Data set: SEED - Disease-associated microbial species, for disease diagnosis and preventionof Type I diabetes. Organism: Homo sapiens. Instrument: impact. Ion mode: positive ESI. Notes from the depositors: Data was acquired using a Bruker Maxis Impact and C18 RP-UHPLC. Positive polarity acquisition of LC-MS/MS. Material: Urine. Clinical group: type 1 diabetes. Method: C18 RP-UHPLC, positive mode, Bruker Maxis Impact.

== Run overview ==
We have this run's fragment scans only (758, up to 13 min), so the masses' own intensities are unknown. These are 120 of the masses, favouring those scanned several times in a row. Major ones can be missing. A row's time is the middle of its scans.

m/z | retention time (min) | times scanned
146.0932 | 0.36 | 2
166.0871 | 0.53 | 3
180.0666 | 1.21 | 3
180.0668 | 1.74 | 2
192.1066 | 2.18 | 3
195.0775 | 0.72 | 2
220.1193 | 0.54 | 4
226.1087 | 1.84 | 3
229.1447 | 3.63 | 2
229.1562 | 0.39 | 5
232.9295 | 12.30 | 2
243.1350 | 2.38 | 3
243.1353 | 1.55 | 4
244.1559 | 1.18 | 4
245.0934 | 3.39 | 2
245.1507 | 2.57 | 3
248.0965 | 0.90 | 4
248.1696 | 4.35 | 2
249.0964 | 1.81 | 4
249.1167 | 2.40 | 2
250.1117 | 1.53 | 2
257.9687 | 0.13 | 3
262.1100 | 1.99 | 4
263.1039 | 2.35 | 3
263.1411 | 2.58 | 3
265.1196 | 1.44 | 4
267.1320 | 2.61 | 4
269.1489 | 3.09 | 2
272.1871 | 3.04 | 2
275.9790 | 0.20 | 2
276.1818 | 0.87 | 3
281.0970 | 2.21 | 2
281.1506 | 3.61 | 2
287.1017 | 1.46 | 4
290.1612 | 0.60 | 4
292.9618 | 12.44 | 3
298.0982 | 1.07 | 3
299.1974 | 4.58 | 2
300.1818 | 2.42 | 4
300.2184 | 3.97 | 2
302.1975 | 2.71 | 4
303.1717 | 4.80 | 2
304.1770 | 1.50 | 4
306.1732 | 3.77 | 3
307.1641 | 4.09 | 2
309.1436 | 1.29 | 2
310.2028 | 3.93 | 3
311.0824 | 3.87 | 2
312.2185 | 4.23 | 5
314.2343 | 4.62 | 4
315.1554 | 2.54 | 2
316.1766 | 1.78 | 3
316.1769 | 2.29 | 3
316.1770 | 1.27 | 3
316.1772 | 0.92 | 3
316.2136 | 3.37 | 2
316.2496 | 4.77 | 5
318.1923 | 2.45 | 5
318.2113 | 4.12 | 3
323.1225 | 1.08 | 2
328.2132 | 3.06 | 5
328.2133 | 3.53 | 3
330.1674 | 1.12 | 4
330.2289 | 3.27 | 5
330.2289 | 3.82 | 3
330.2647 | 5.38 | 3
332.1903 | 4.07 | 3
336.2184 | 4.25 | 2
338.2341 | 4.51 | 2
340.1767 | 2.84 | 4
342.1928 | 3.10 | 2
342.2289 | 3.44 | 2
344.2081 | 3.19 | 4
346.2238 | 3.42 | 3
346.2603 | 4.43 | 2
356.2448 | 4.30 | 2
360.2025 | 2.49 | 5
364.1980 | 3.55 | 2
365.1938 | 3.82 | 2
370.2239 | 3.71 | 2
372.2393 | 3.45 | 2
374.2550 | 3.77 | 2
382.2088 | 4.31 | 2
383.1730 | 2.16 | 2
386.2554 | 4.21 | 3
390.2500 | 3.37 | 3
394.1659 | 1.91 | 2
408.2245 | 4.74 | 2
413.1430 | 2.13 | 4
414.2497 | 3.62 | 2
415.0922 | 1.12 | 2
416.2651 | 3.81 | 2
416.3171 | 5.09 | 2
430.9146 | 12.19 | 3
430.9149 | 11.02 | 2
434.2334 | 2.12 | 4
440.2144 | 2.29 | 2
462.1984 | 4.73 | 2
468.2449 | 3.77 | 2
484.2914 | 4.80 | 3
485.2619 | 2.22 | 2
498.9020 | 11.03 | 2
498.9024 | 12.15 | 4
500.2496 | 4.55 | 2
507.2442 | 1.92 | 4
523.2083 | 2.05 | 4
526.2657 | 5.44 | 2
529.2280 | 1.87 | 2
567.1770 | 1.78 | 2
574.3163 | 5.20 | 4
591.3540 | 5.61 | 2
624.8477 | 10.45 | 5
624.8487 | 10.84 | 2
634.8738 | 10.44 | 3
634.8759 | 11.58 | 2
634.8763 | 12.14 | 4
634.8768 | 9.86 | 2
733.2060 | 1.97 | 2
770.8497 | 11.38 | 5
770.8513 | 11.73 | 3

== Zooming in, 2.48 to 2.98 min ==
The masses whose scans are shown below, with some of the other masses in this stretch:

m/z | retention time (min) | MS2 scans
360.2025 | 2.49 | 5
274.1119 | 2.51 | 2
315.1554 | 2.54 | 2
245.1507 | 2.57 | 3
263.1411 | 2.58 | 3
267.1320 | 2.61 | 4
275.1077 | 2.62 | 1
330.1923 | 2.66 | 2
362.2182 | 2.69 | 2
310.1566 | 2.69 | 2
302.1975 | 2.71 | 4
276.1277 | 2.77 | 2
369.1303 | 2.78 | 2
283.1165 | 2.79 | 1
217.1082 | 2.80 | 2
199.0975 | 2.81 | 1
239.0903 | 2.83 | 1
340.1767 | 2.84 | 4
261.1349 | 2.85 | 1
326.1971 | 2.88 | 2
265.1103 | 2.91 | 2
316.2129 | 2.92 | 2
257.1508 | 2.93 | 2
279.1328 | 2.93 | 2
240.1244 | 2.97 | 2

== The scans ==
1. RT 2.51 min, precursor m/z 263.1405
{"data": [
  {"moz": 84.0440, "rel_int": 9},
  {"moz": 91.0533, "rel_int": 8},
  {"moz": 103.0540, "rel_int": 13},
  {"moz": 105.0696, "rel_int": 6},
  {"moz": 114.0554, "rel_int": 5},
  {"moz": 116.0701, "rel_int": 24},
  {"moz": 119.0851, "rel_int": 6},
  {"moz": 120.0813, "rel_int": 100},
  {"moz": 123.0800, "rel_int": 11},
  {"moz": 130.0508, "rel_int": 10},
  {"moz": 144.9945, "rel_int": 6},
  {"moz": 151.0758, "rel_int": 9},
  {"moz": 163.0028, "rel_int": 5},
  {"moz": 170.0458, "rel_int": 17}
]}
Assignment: Ion C14H19N2O3+, likely [M+H]+ of C14H18N2O3; structure open. Class: Carboxylic acids and derivatives.
Fragment ions: 84.0440: C4H6NO+ loss of C10H13NO2; 103.0540: C8H7+ loss of C6H12N2O3; 105.0696: C8H9+ loss of C6H10N2O3; 114.0554: C5H8NO2+ loss of C9H11NO; 116.0701: C5H10NO2+ loss of C9H9NO; 119.0851: C9H11+ loss of C5H8N2O3; 120.0813: C8H10N+ loss of C6H9NO3; 123.0800: C8H11O+ loss of C6H8N2O2; 130.0508: C5H8NO3+ loss of C9H11N; 151.0758: C9H11O2+ loss of C5H8N2O

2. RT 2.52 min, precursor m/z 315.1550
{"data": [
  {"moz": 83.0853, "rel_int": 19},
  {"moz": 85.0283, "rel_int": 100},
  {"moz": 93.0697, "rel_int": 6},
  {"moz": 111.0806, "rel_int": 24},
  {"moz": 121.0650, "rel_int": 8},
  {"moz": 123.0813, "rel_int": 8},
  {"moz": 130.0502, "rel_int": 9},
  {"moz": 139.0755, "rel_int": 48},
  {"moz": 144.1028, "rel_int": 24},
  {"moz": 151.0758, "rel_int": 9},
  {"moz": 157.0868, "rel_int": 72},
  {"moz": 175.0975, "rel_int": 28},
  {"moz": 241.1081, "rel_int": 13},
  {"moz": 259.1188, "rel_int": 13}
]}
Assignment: Small ions: 157.0868 C8H13O3+, 144.1028 C7H14NO2+, 130.0502 C5H8NO3+, 123.0813 C8H11O+, 93.0697 C7H9+, 85.0283 C4H5O2+, 83.0853 C6H11+. Candidate ion formulas, none certain: C14H23N2O6+ 0.13.

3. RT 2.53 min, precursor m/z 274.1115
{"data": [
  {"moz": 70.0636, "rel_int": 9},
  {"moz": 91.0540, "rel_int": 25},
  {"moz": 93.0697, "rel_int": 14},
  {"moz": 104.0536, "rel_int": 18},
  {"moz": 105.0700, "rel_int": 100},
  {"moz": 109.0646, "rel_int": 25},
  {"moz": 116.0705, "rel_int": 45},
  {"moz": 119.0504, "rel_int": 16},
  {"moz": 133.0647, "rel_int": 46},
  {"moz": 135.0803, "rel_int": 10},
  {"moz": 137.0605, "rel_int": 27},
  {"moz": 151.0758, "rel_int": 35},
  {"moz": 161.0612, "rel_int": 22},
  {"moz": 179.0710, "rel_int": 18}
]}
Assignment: Candidate ion formulas, none certain: C12H20NO4S+ 0.70. The first would be C12H19NO4S as [M+H]+. Assuming C12H20NO4S+: assigned product ions: 179.0710 C10H11O3+, 161.0612 C10H9O2+, 151.0758 C9H11O2+, 137.0605 C8H9O2+, 135.0803 C9H11O+, 133.0647 C9H9O+, 119.0504 C8H7O+, 116.0705 C5H10NO2+, 109.0646 C7H9O+, 105.0700 C8H9+, 104.0536 C4H10NS+, 93.0697 C7H9+, 91.0540 C7H7+.

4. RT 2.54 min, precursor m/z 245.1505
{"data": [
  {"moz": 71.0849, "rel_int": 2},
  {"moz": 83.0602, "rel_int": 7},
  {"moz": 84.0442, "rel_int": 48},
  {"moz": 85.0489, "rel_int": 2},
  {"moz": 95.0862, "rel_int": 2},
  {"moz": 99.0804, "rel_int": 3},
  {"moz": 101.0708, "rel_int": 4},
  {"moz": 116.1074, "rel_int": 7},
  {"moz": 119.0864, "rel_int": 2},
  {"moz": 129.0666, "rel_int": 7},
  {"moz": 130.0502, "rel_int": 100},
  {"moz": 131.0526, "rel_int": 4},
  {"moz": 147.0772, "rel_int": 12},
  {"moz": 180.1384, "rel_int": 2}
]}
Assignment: C11H20N2O4, [M+H]+, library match (level 2). SMILES CCCCCC(=O)NC(CCC(N)=O)C(=O)O Regioisomers cannot be ruled out by MS2.
Fragment ions: 71.0849: C5H11+ (*CCCCC); 83.0602: C4H7N2+ loss of C7H14O4; 84.0442: C4H6NO+ loss of C7H15NO3; 99.0804: C6H11O+ (*C(=O)CCCCC); 101.0708: C4H9N2O+ loss of C7H12O3; 116.1074: C6H14NO+ (*NC(=O)CCCCC); 129.0666: C5H9N2O2+ loss of C6H12O2; 130.0502: C5H8NO3+ (*C(CCC(N)=O)C(=O)O); 147.0772: C5H11N2O3+ (*NC(CCC(N)=O)C(=O)O)

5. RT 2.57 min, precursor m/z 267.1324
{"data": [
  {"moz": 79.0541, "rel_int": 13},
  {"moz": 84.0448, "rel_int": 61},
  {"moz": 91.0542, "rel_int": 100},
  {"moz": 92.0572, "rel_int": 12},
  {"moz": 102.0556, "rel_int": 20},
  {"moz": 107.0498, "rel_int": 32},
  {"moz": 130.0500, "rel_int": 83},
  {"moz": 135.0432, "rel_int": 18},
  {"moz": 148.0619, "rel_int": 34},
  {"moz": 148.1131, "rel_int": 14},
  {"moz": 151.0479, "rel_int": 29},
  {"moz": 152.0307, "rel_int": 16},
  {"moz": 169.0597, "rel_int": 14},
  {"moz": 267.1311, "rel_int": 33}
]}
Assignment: Elutes with scan 4, and together they fit one molecule, C11H20N2O4, as [M+H]+ there and [M+Na]+ here. That would make the ion C11H20N2NaO4+.
Candidates for C11H20N2O4 [M+Na]+, with the chance of each: hexanoylglutamine, CCCCCC(=O)NC(CCC(N)=O)C(=O)O 0.11; isocaproylglutamine, CC(C)CCC(=O)NC(CCC(N)=O)C(=O)O 0.05; other 0.84
Fragment ions: 79.0541: C6H7+ loss of C5H13N2NaO4; 84.0448: C4H6NO+ loss of C7H14NNaO3; 91.0542: C7H7+; 102.0556: C4H8NO2+ loss of C7H12NNaO2; 107.0498: C7H7O+; 130.0500: C5H8NO3+ loss of C6H12NNaO; 148.0619: C5H10NO4+ loss of C6H10NNa; 148.1131: C10H14N+; 151.0479: C5H8N2NaO2+ loss of C6H12O2; 169.0597: C5H10N2NaO3+ loss of C6H10O; 267.1311: C11H20N2NaO4+ (precursor)

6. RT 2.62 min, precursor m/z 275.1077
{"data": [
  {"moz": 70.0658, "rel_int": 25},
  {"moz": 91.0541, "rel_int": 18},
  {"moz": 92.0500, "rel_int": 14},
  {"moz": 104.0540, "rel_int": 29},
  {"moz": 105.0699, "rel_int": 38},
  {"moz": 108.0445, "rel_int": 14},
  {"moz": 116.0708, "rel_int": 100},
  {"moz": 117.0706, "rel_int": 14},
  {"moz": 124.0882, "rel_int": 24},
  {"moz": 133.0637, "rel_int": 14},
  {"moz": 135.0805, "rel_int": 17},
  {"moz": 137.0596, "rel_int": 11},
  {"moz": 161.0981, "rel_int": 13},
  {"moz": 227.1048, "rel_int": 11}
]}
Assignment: Ion C11H19N2O4S+, likely [M+H]+ of C11H18N2O4S; structure open. A better scan would help confirm this.
Candidates for C11H18N2O4S [M+H]+, with the chance of each: CSCCC(NC=O)C(=O)N1CCCC1C(=O)O (in silico) 0.15; other 0.85
Fragment ions: 70.0658: C4H8N+; 91.0541: C7H7+ loss of C4H12N2O4S; 92.0500: C6H6N+ loss of C5H13NO4S; 104.0540: C4H10NS+ loss of C7H9NO4; 105.0699: C8H9+ loss of C3H10N2O4S; 108.0445: C6H6NO+ loss of C5H13NO3S; 116.0708: C5H10NO2+ loss of C6H9NO2S; 117.0706: C9H9+; 135.0805: C9H11O+ loss of C2H8N2O3S; 137.0596: C8H9O2+ loss of C3H10N2O2S

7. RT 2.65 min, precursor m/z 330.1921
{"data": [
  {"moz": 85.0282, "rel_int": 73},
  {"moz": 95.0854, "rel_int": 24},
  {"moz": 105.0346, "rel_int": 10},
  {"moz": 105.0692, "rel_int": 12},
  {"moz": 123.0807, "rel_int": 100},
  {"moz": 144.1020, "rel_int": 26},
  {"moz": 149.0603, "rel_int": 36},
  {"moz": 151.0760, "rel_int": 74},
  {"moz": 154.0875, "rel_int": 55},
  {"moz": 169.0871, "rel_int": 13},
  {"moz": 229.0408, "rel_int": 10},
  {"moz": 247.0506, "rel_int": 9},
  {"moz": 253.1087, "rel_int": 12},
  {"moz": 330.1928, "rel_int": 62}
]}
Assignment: Lipid: CAR 9:2;O2 (C16H27NO6, [M+H]+). The places of the oxygens and of any double bond are not determined.
Fragment ions: 85.0282: C4H5O2+; 95.0854: C7H11+; 105.0346: C7H5O+; 123.0807: C8H11O+; 144.1020: C7H14NO2+ loss of C9H14O4; 149.0603: C9H9O2+; 151.0760: C9H11O2+ loss of C7H17NO4; 154.0875: C8H12NO2+ loss of C8H16O4; 169.0871: C9H13O3+ loss of C7H15NO3; 253.1087: C13H17O5+; 330.1928: C16H28NO6+ (precursor)

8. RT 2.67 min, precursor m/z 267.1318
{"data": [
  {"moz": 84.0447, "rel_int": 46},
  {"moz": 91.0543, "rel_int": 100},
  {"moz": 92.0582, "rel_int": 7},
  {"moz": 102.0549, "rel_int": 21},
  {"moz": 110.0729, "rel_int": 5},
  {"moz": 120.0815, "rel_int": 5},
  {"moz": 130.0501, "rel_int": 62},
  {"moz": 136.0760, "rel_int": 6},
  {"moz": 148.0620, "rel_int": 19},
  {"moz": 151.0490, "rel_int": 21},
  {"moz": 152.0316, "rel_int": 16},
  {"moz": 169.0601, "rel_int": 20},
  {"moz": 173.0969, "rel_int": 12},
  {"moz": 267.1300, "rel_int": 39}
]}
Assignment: Appears at about the same time as scan 4, and the two masses fit one molecule, C11H20N2O4, as [M+H]+ there and [M+Na]+ here. That would make the ion C11H20N2NaO4+.
Candidates for C11H20N2O4 [M+Na]+, with the chance of each: hexanoylglutamine, CCCCCC(=O)NC(CCC(N)=O)C(=O)O 0.09; isocaproylglutamine, CC(C)CCC(=O)NC(CCC(N)=O)C(=O)O 0.04; other 0.87
Fragment ions: 84.0447: C4H6NO+ loss of C7H14NNaO3; 91.0543: C7H7+; 102.0549: C4H8NO2+ loss of C7H12NNaO2; 120.0815: C8H10N+; 130.0501: C5H8NO3+ loss of C6H12NNaO; 136.0760: C8H10NO+; 151.0490: C5H8N2NaO2+ loss of C6H12O2; 152.0316: C5H7NNaO3+ loss of C6H13NO; 267.1300: C11H20N2NaO4+ (precursor)

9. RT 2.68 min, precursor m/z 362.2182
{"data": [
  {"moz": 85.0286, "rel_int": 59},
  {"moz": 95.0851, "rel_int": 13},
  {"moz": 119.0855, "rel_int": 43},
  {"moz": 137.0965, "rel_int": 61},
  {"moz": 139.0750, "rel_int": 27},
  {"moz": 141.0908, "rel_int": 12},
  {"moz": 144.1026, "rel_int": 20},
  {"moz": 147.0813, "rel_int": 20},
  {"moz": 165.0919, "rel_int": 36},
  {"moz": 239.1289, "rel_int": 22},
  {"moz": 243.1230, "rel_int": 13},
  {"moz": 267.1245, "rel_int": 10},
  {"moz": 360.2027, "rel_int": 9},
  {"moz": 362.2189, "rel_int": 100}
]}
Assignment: Probably CAR 10:1;O3, C17H31NO7, as [M+H]+.
Fragment ions: 85.0286: C4H5O2+; 95.0851: C7H11+; 119.0855: C9H11+; 137.0965: C9H13O+; 139.0750: C8H11O2+; 141.0908: C8H13O2+; 144.1026: C7H14NO2+; 147.0813: C10H11O+; 165.0919: C10H13O2+; 243.1230: C12H19O5+ loss of C5H13NO2; 267.1245: C14H19O5+; 362.2189: C17H32NO7+ (precursor)

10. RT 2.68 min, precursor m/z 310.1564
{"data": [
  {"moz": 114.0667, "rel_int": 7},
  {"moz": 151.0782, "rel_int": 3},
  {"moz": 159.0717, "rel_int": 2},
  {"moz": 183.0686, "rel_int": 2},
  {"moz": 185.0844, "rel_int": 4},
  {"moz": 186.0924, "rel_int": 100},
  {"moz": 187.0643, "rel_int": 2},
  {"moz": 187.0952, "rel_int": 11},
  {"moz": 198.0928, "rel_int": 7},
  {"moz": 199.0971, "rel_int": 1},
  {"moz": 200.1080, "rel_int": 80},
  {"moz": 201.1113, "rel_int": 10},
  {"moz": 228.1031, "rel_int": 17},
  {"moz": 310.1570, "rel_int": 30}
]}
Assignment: Ion C18H20N3O2+, likely [M+H]+ of C18H19N3O2; structure open.
Candidates for C18H19N3O2 [M+H]+, with the chance of each: Cc1nccn1CC1CCc2c(c3cccc(O)c3n2C)C1=O 0.27; Cc1nccn1CC1CCc2c(c3ccc(O)cc3n2C)C1=O 0.13; Cc1nccn1CC1CCc2c(c3cc(O)ccc3n2C)C1=O 0.10; other 0.50
Fragment ions: 114.0667: C4H8N3O+ loss of C14H12O; 186.0924: C12H12NO+ loss of C6H8N2O; 198.0928: C13H12NO+ loss of C5H8N2O; 200.1080: C13H14NO+ loss of C5H6N2O; 228.1031: C14H14NO2+ loss of C4H6N2; 310.1570: C18H20N3O2+ (precursor)

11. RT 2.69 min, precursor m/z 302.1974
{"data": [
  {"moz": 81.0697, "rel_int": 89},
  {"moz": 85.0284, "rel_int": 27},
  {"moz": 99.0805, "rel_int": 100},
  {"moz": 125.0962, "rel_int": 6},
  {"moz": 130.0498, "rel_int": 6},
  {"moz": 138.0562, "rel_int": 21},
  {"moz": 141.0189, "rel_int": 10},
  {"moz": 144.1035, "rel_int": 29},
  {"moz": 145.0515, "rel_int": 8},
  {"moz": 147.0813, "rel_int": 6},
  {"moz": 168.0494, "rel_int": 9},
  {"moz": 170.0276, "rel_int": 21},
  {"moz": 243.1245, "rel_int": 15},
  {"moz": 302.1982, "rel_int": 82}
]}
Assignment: Ion C15H28NO5+, likely [M+H]+ of C15H27NO5; structure open.
Fragment ions: 81.0697: C6H9+; 85.0284: C4H5O2+; 99.0805: C6H11O+; 125.0962: C8H13O+ loss of C7H15NO4; 130.0498: C5H8NO3+ loss of C10H20O2; 138.0562: C7H8NO2+; 141.0189: C6H5O4+; 147.0813: C10H11O+; 243.1245: C12H19O5+ loss of C3H9N; 302.1982: C15H28NO5+ (precursor)

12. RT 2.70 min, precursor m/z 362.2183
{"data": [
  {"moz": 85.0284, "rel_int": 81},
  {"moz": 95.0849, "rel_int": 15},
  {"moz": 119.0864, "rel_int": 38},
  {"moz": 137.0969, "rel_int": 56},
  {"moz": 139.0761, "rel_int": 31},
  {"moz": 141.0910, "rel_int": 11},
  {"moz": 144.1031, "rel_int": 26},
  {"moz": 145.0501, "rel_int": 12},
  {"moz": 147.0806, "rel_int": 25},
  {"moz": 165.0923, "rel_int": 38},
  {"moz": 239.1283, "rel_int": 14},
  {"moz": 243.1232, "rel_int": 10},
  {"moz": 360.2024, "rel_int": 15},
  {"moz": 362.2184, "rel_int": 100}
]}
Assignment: Probably CAR 10:1;O3, C17H31NO7, as [M+H]+.
Fragment ions: 85.0284: C4H5O2+; 95.0849: C7H11+; 119.0864: C9H11+; 137.0969: C9H13O+; 139.0761: C8H11O2+; 141.0910: C8H13O2+; 144.1031: C7H14NO2+; 145.0501: C6H9O4+; 147.0806: C10H11O+; 165.0923: C10H13O2+; 243.1232: C12H19O5+ loss of C5H13NO2; 362.2184: C17H32NO7+ (precursor)

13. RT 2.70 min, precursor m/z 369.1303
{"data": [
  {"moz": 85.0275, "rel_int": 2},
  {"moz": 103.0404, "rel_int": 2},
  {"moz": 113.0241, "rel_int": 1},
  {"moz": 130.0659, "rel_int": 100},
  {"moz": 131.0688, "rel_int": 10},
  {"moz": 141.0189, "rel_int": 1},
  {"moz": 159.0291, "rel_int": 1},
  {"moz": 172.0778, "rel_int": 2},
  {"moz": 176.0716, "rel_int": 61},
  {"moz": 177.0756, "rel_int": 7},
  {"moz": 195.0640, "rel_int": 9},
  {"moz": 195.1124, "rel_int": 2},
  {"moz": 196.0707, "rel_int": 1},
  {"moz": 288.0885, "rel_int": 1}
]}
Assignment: Ion C16H21N2O8+, likely [M+NH4]+ of C16H17NO8; structure open.
Candidates for C16H17NO8 [M+NH4]+, with the chance of each: O=C(O)Cc1cn(C2OC(C(=O)O)C(O)C(O)C2O)c2ccccc12 (in silico) 0.13; Indolylacetylglucuronide, O=C(Cc1c[nH]c2ccccc12)OC1OC(C(=O)O)C(O)C(O)C1O 0.05; other 0.82
Fragment ions: 130.0659: C9H8N+; 176.0716: C10H10NO2+ loss of C6H11NO6

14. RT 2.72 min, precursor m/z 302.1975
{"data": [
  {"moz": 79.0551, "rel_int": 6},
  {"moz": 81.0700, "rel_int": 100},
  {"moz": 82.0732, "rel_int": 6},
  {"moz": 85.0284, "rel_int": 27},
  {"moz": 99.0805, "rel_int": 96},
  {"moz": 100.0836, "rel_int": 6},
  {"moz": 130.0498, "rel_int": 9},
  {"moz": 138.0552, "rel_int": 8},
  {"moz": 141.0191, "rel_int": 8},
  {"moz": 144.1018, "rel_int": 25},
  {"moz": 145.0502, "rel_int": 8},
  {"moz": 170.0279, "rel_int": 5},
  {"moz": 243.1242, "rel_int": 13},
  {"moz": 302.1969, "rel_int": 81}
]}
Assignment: Ion formula probably C15H28NO5+.
Fragment ions: 79.0551: C6H7+; 81.0700: C6H9+; 85.0284: C4H5O2+; 99.0805: C6H11O+; 130.0498: C5H8NO3+ loss of C10H20O2; 138.0552: C7H8NO2+; 141.0191: C6H5O4+; 144.1018: C7H14NO2+ loss of C8H14O3; 145.0502: C6H9O4+ loss of C9H19NO; 243.1242: C12H19O5+ loss of C3H9N; 302.1969: C15H28NO5+ (precursor)

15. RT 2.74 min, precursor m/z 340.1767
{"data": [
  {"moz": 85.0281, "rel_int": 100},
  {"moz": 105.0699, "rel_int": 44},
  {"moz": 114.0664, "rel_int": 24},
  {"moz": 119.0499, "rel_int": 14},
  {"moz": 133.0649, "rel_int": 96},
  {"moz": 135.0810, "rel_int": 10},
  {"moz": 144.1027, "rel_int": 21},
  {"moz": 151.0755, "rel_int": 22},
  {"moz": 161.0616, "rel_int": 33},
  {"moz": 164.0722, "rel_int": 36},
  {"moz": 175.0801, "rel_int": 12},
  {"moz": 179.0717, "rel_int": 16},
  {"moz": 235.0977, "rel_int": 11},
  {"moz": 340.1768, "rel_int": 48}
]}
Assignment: A weak lead: CAR 10:4;O2, C17H25NO6, [M+H]+.
Fragment ions: 85.0281: C4H5O2+; 105.0699: C8H9+; 119.0499: C8H7O+; 133.0649: C9H9O+; 135.0810: C9H11O+; 144.1027: C7H14NO2+ loss of C10H12O4; 151.0755: C9H11O2+ loss of C8H15NO4; 179.0717: C10H11O3+ loss of C7H15NO3; 235.0977: C13H15O4+ loss of C4H11NO2; 340.1768: C17H26NO6+ (precursor)

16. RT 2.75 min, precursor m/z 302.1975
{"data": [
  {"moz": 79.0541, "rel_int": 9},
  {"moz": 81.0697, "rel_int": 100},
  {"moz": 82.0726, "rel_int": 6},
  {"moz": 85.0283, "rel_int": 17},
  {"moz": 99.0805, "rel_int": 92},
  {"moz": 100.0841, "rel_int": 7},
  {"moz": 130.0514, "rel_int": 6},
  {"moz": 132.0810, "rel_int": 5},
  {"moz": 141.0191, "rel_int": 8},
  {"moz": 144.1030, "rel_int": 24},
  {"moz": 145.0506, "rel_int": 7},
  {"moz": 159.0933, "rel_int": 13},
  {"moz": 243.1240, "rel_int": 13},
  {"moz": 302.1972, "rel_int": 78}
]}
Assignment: Ion C15H28NO5+, likely [M+H]+ of C15H27NO5; structure open.
Fragment ions: 79.0541: C6H7+; 81.0697: C6H9+; 85.0283: C4H5O2+; 99.0805: C6H11O+; 132.0810: C9H10N+; 141.0191: C6H5O4+; 144.1030: C7H14NO2+ loss of C8H14O3; 145.0506: C6H9O4+ loss of C9H19NO; 243.1240: C12H19O5+ loss of C3H9N; 302.1972: C15H28NO5+ (precursor)

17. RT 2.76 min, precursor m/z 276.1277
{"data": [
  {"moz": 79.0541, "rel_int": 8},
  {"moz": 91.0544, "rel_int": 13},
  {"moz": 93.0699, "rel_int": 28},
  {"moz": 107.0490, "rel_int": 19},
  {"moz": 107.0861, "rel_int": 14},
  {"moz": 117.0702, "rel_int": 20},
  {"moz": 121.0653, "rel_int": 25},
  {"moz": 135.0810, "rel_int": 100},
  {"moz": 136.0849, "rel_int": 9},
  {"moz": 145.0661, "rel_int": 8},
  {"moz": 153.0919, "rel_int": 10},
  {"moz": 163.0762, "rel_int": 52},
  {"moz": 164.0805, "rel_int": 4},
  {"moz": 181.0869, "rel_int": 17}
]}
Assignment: Ion formula probably C12H22NO4S+.
Fragment ions: 79.0541: C6H7+ loss of C6H15NO4S; 91.0544: C7H7+; 93.0699: C7H9+ loss of C5H13NO4S; 107.0490: C7H7O+; 107.0861: C8H11+ loss of C4H11NO4S; 117.0702: C9H9+; 121.0653: C8H9O+; 135.0810: C9H11O+; 145.0661: C10H9O+; 153.0919: C9H13O2+ loss of C3H9NO2S; 163.0762: C10H11O2+; 181.0869: C10H13O3+

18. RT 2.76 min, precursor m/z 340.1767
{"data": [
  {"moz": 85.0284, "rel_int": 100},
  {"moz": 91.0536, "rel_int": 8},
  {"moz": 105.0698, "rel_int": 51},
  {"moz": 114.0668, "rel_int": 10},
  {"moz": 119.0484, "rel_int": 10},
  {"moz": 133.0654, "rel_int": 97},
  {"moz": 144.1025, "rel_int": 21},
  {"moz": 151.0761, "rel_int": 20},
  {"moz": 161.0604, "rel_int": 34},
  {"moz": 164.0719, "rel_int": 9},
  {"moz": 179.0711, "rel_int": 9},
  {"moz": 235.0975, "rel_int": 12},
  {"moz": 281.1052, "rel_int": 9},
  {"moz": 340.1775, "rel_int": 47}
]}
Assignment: A weak lead: CAR 10:4;O2, C17H25NO6, [M+H]+.
Fragment ions: 85.0284: C4H5O2+; 91.0536: C7H7+; 105.0698: C8H9+; 133.0654: C9H9O+; 144.1025: C7H14NO2+ loss of C10H12O4; 151.0761: C9H11O2+ loss of C8H15NO4; 161.0604: C10H9O2+ loss of C7H17NO4; 164.0719: C9H10NO2+ loss of C8H16O4; 179.0711: C10H11O3+ loss of C7H15NO3; 235.0975: C13H15O4+ loss of C4H11NO2; 340.1775: C17H26NO6+ (precursor)

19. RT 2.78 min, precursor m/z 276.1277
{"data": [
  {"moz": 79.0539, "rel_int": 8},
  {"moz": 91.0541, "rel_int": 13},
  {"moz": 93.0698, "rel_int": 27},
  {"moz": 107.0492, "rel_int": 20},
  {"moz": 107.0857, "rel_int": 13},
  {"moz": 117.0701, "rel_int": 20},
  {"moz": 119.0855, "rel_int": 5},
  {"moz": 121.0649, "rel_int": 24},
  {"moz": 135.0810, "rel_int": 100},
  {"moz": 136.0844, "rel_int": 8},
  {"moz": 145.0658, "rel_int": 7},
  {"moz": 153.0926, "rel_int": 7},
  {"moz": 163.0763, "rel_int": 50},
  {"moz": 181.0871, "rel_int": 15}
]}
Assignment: Ion formula probably C12H22NO4S+.
Fragment ions: 79.0539: C6H7+ loss of C6H15NO4S; 91.0541: C7H7+; 93.0698: C7H9+ loss of C5H13NO4S; 107.0492: C7H7O+; 107.0857: C8H11+ loss of C4H11NO4S; 117.0701: C9H9+; 119.0855: C9H11+; 121.0649: C8H9O+; 135.0810: C9H11O+; 145.0658: C10H9O+; 163.0763: C10H11O2+; 181.0871: C10H13O3+

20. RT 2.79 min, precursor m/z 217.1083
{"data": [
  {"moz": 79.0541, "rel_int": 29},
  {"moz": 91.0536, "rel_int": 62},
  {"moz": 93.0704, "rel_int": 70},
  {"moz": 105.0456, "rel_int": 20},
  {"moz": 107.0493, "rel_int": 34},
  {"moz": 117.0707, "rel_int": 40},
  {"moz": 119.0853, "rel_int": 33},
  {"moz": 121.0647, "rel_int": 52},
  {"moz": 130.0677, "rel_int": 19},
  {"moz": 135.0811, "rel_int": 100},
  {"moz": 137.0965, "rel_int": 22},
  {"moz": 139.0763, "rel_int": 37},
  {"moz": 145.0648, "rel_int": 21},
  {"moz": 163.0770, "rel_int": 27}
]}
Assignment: Ion C10H17O5+, likely [M+H]+ of C10H16O5; structure open.
Fragment ions: 79.0541: C6H7+ loss of C4H10O5; 91.0536: C7H7+; 93.0704: C7H9+ loss of C3H8O5; 107.0493: C7H7O+; 117.0707: C9H9+; 119.0853: C9H11+; 121.0647: C8H9O+; 135.0811: C9H11O+; 137.0965: C9H13O+ loss of CH4O4; 139.0763: C8H11O2+ loss of C2H6O3; 145.0648: C10H9O+

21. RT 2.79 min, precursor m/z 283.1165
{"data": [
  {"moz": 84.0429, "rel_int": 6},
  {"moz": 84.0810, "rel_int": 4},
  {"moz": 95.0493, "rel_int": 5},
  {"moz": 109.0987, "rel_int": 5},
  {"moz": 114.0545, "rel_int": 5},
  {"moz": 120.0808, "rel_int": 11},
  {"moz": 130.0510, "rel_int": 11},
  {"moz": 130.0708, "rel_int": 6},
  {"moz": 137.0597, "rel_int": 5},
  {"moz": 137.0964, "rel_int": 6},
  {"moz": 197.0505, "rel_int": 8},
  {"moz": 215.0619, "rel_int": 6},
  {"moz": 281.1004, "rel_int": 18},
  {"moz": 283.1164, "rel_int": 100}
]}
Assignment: Small ions: 130.0510 C5H8NO3+, 120.0808 C8H10N+, 84.0810 C5H10N+. Often a marker: 120.0808 (phenylalanine immonium), 84.0810 (lysine or pipecolate immonium); isomers are possible.

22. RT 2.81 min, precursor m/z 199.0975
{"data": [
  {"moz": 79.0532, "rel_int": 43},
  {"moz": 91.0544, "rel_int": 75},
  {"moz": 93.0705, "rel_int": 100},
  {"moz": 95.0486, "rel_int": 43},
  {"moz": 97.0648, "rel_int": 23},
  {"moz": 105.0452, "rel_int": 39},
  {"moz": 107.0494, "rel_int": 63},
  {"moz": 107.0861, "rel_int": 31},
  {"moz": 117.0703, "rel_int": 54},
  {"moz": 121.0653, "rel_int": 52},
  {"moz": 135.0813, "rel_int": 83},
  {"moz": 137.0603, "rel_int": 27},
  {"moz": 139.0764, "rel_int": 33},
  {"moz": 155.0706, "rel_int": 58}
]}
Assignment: Elutes with scan 20, and together they fit one molecule, C10H16O5, as [M+H]+ there and [M+H-H2O]+ here. So this ion is probably C10H15O4+.
Fragment ions: 91.0544: C7H7+ loss of C3H8O4; 93.0705: C7H9+ loss of C3H6O4; 95.0486: C6H7O+ loss of C4H8O3; 97.0648: C6H9O+ loss of C4H6O3; 107.0494: C7H7O+ loss of C3H8O3; 107.0861: C8H11+ loss of C2H4O4; 117.0703: C9H9+; 121.0653: C8H9O+ loss of C2H6O3; 135.0813: C9H11O+ loss of CH2O2 + H2O; 137.0603: C8H9O2+ loss of C2H6O2; 139.0764: C8H11O2+ loss of C2H4O2; 155.0706: C8H11O3+ loss of C2H4O

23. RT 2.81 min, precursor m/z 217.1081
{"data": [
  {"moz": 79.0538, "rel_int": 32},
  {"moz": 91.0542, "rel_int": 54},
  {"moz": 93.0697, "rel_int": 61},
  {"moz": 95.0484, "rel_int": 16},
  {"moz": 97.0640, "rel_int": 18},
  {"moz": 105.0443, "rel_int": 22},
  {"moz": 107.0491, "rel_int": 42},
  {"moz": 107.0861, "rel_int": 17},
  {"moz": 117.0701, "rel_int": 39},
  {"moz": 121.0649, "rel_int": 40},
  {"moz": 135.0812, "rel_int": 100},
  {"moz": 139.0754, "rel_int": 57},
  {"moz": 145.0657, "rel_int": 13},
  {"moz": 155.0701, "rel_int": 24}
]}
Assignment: Ion C10H17O5+, likely [M+H]+ of C10H16O5; structure open.
Fragment ions: 79.0538: C6H7+ loss of C4H10O5; 91.0542: C7H7+; 93.0697: C7H9+ loss of C3H8O5; 107.0491: C7H7O+; 107.0861: C8H11+ loss of C2H6O5; 117.0701: C9H9+; 121.0649: C8H9O+; 135.0812: C9H11O+; 139.0754: C8H11O2+ loss of C2H6O3; 145.0657: C10H9O+; 155.0701: C8H11O3+ loss of C2H6O2

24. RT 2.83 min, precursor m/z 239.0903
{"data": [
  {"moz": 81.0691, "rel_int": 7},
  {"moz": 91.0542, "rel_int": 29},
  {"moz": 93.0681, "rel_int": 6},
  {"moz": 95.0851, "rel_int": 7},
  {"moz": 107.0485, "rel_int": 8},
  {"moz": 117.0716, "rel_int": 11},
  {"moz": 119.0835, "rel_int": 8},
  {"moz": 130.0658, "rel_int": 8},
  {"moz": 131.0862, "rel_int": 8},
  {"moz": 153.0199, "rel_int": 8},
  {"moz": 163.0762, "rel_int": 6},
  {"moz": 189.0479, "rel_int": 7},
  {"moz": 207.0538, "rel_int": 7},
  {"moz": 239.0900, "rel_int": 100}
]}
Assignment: Appears at about the same time as scan 20, and together they fit one molecule, C10H16O5, as [M+H]+ there and [M+Na]+ here. So this ion is probably C10H16NaO5+.

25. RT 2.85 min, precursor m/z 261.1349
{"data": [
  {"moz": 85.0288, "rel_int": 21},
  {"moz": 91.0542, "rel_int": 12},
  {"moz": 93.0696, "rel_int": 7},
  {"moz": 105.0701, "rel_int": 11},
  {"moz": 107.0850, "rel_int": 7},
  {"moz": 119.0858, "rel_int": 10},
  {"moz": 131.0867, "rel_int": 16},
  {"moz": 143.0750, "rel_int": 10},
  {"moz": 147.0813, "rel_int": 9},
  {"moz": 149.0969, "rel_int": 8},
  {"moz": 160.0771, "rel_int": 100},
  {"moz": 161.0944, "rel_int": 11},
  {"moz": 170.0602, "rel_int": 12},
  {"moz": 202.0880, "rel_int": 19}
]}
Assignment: The ion is C12H21O6+. A better scan would help confirm this. Some main peaks are unassigned, so the spectrum may be mixed.

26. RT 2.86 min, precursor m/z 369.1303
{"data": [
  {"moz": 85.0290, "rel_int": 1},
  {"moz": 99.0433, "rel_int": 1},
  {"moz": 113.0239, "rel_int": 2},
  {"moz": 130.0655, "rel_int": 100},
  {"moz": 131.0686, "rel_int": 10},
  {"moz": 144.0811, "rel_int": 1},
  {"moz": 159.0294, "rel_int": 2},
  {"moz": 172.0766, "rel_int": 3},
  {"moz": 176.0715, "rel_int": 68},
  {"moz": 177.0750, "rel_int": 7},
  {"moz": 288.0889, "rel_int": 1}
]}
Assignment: Ion C16H21N2O8+, likely [M+NH4]+ of C16H17NO8; structure open.
Candidates for C16H17NO8 [M+NH4]+, with the chance of each: O=C(O)Cc1cn(C2OC(C(=O)O)C(O)C(O)C2O)c2ccccc12 (in silico) 0.13; Indolylacetylglucuronide, O=C(Cc1c[nH]c2ccccc12)OC1OC(C(=O)O)C(O)C(O)C1O 0.05; other 0.82
Fragment ions: 130.0655: C9H8N+; 176.0715: C10H10NO2+ loss of C6H11NO6

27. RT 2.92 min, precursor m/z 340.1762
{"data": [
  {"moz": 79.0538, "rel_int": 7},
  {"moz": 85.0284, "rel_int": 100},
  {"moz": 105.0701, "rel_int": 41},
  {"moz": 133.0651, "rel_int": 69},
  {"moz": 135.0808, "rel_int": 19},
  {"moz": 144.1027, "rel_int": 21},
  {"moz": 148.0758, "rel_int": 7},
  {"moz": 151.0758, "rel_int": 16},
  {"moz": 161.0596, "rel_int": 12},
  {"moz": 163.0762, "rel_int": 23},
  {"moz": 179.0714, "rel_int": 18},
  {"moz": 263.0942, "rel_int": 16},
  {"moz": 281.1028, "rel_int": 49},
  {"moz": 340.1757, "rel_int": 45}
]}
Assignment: A weak lead: CAR 10:4;O2, C17H25NO6, [M+H]+.
Fragment ions: 79.0538: C6H7+; 85.0284: C4H5O2+; 105.0701: C8H9+; 133.0651: C9H9O+; 135.0808: C9H11O+; 144.1027: C7H14NO2+ loss of C10H12O4; 148.0758: C9H10NO+ loss of C8H16O5; 151.0758: C9H11O2+ loss of C8H15NO4; 161.0596: C10H9O2+ loss of C7H17NO4; 163.0762: C10H11O2+ loss of C7H15NO4; 179.0714: C10H11O3+ loss of C7H15NO3; 281.1028: C14H17O6+ loss of C3H9N; 340.1757: C17H26NO6+ (precursor)

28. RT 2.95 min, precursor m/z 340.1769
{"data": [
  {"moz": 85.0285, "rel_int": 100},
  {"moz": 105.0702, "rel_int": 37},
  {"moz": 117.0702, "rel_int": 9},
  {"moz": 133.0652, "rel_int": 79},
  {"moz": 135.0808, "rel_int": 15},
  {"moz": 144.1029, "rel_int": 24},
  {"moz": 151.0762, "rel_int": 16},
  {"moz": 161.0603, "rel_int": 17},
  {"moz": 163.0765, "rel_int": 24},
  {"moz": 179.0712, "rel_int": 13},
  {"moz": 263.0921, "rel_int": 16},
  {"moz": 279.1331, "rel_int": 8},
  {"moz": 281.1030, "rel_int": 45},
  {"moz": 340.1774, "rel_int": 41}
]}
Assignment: A weak lead: CAR 10:4;O2, C17H25NO6, [M+H]+.
Fragment ions: 85.0285: C4H5O2+; 105.0702: C8H9+; 117.0702: C9H9+; 133.0652: C9H9O+; 135.0808: C9H11O+; 144.1029: C7H14NO2+ loss of C10H12O4; 151.0762: C9H11O2+ loss of C8H15NO4; 161.0603: C10H9O2+ loss of C7H17NO4; 163.0765: C10H11O2+ loss of C7H15NO4; 179.0712: C10H11O3+ loss of C7H15NO3; 263.0921: C14H15O5+; 281.1030: C14H17O6+ loss of C3H9N; 340.1774: C17H26NO6+ (precursor)

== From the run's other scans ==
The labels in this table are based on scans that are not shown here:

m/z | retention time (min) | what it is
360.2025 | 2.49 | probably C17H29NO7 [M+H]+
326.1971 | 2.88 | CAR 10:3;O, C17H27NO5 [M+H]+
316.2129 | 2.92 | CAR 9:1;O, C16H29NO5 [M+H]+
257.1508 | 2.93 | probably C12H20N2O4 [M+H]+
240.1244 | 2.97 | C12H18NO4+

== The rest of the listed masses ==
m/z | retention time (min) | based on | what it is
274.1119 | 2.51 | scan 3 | not assigned
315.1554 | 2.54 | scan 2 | not assigned
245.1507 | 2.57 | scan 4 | putatively CCCCCC(=O)NC(CCC(N)=O)C(=O)O, C11H20N2O4 [M+H]+
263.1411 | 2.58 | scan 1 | probably C14H18N2O3 [M+H]+
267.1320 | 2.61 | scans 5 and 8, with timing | probably [M+Na]+ of the molecule that gives 245.1507 (putatively CCCCCC(=O)NC(CCC(N)=O)C(=O)O)
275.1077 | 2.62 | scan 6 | probably C11H18N2O4S [M+H]+
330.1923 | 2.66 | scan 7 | CAR 9:2;O2, C16H27NO6 [M+H]+
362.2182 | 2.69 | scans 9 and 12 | likely CAR 10:1;O3, C17H31NO7 [M+H]+
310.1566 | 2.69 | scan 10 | probably C18H19N3O2 [M+H]+
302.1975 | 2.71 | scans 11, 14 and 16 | probably C15H27NO5 [M+H]+
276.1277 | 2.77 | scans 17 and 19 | tentatively C12H22NO4S+
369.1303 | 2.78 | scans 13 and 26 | probably C16H17NO8 [M+NH4]+
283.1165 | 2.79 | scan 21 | not assigned
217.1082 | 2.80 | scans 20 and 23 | probably C10H16O5 [M+H]+
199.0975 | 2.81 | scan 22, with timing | probably [M+H-H2O]+ of the molecule that gives 217.1082 (C10H16O5)
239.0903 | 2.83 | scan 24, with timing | probably [M+Na]+ of the molecule that gives 217.1082 (C10H16O5)
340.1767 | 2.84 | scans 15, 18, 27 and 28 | tentatively CAR 10:4;O2, C17H25NO6 [M+H]+
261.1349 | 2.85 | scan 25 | probably C12H21O6+ (the spectrum may be mixed)
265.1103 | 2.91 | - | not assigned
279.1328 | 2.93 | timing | probably [M+Na]+ of the molecule that gives 257.1508 (C12H20N2O4)

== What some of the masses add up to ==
- At 2.57 min, 2 masses probably come from one molecule, putatively CCCCCC(=O)NC(CCC(N)=O)C(=O)O (C11H20N2O4): 245.1507 [M+H]+ and 267.1320 [M+Na]+.
- At 2.80 min, 3 masses probably come from one molecule, C10H16O5: 217.1082 [M+H]+, 239.0903 [M+Na]+ and 199.0975 [M+H-H2O]+.
- At 2.93 min, 2 masses probably come from one molecule, C12H20N2O4: 257.1508 [M+H]+ and 279.1328 [M+Na]+.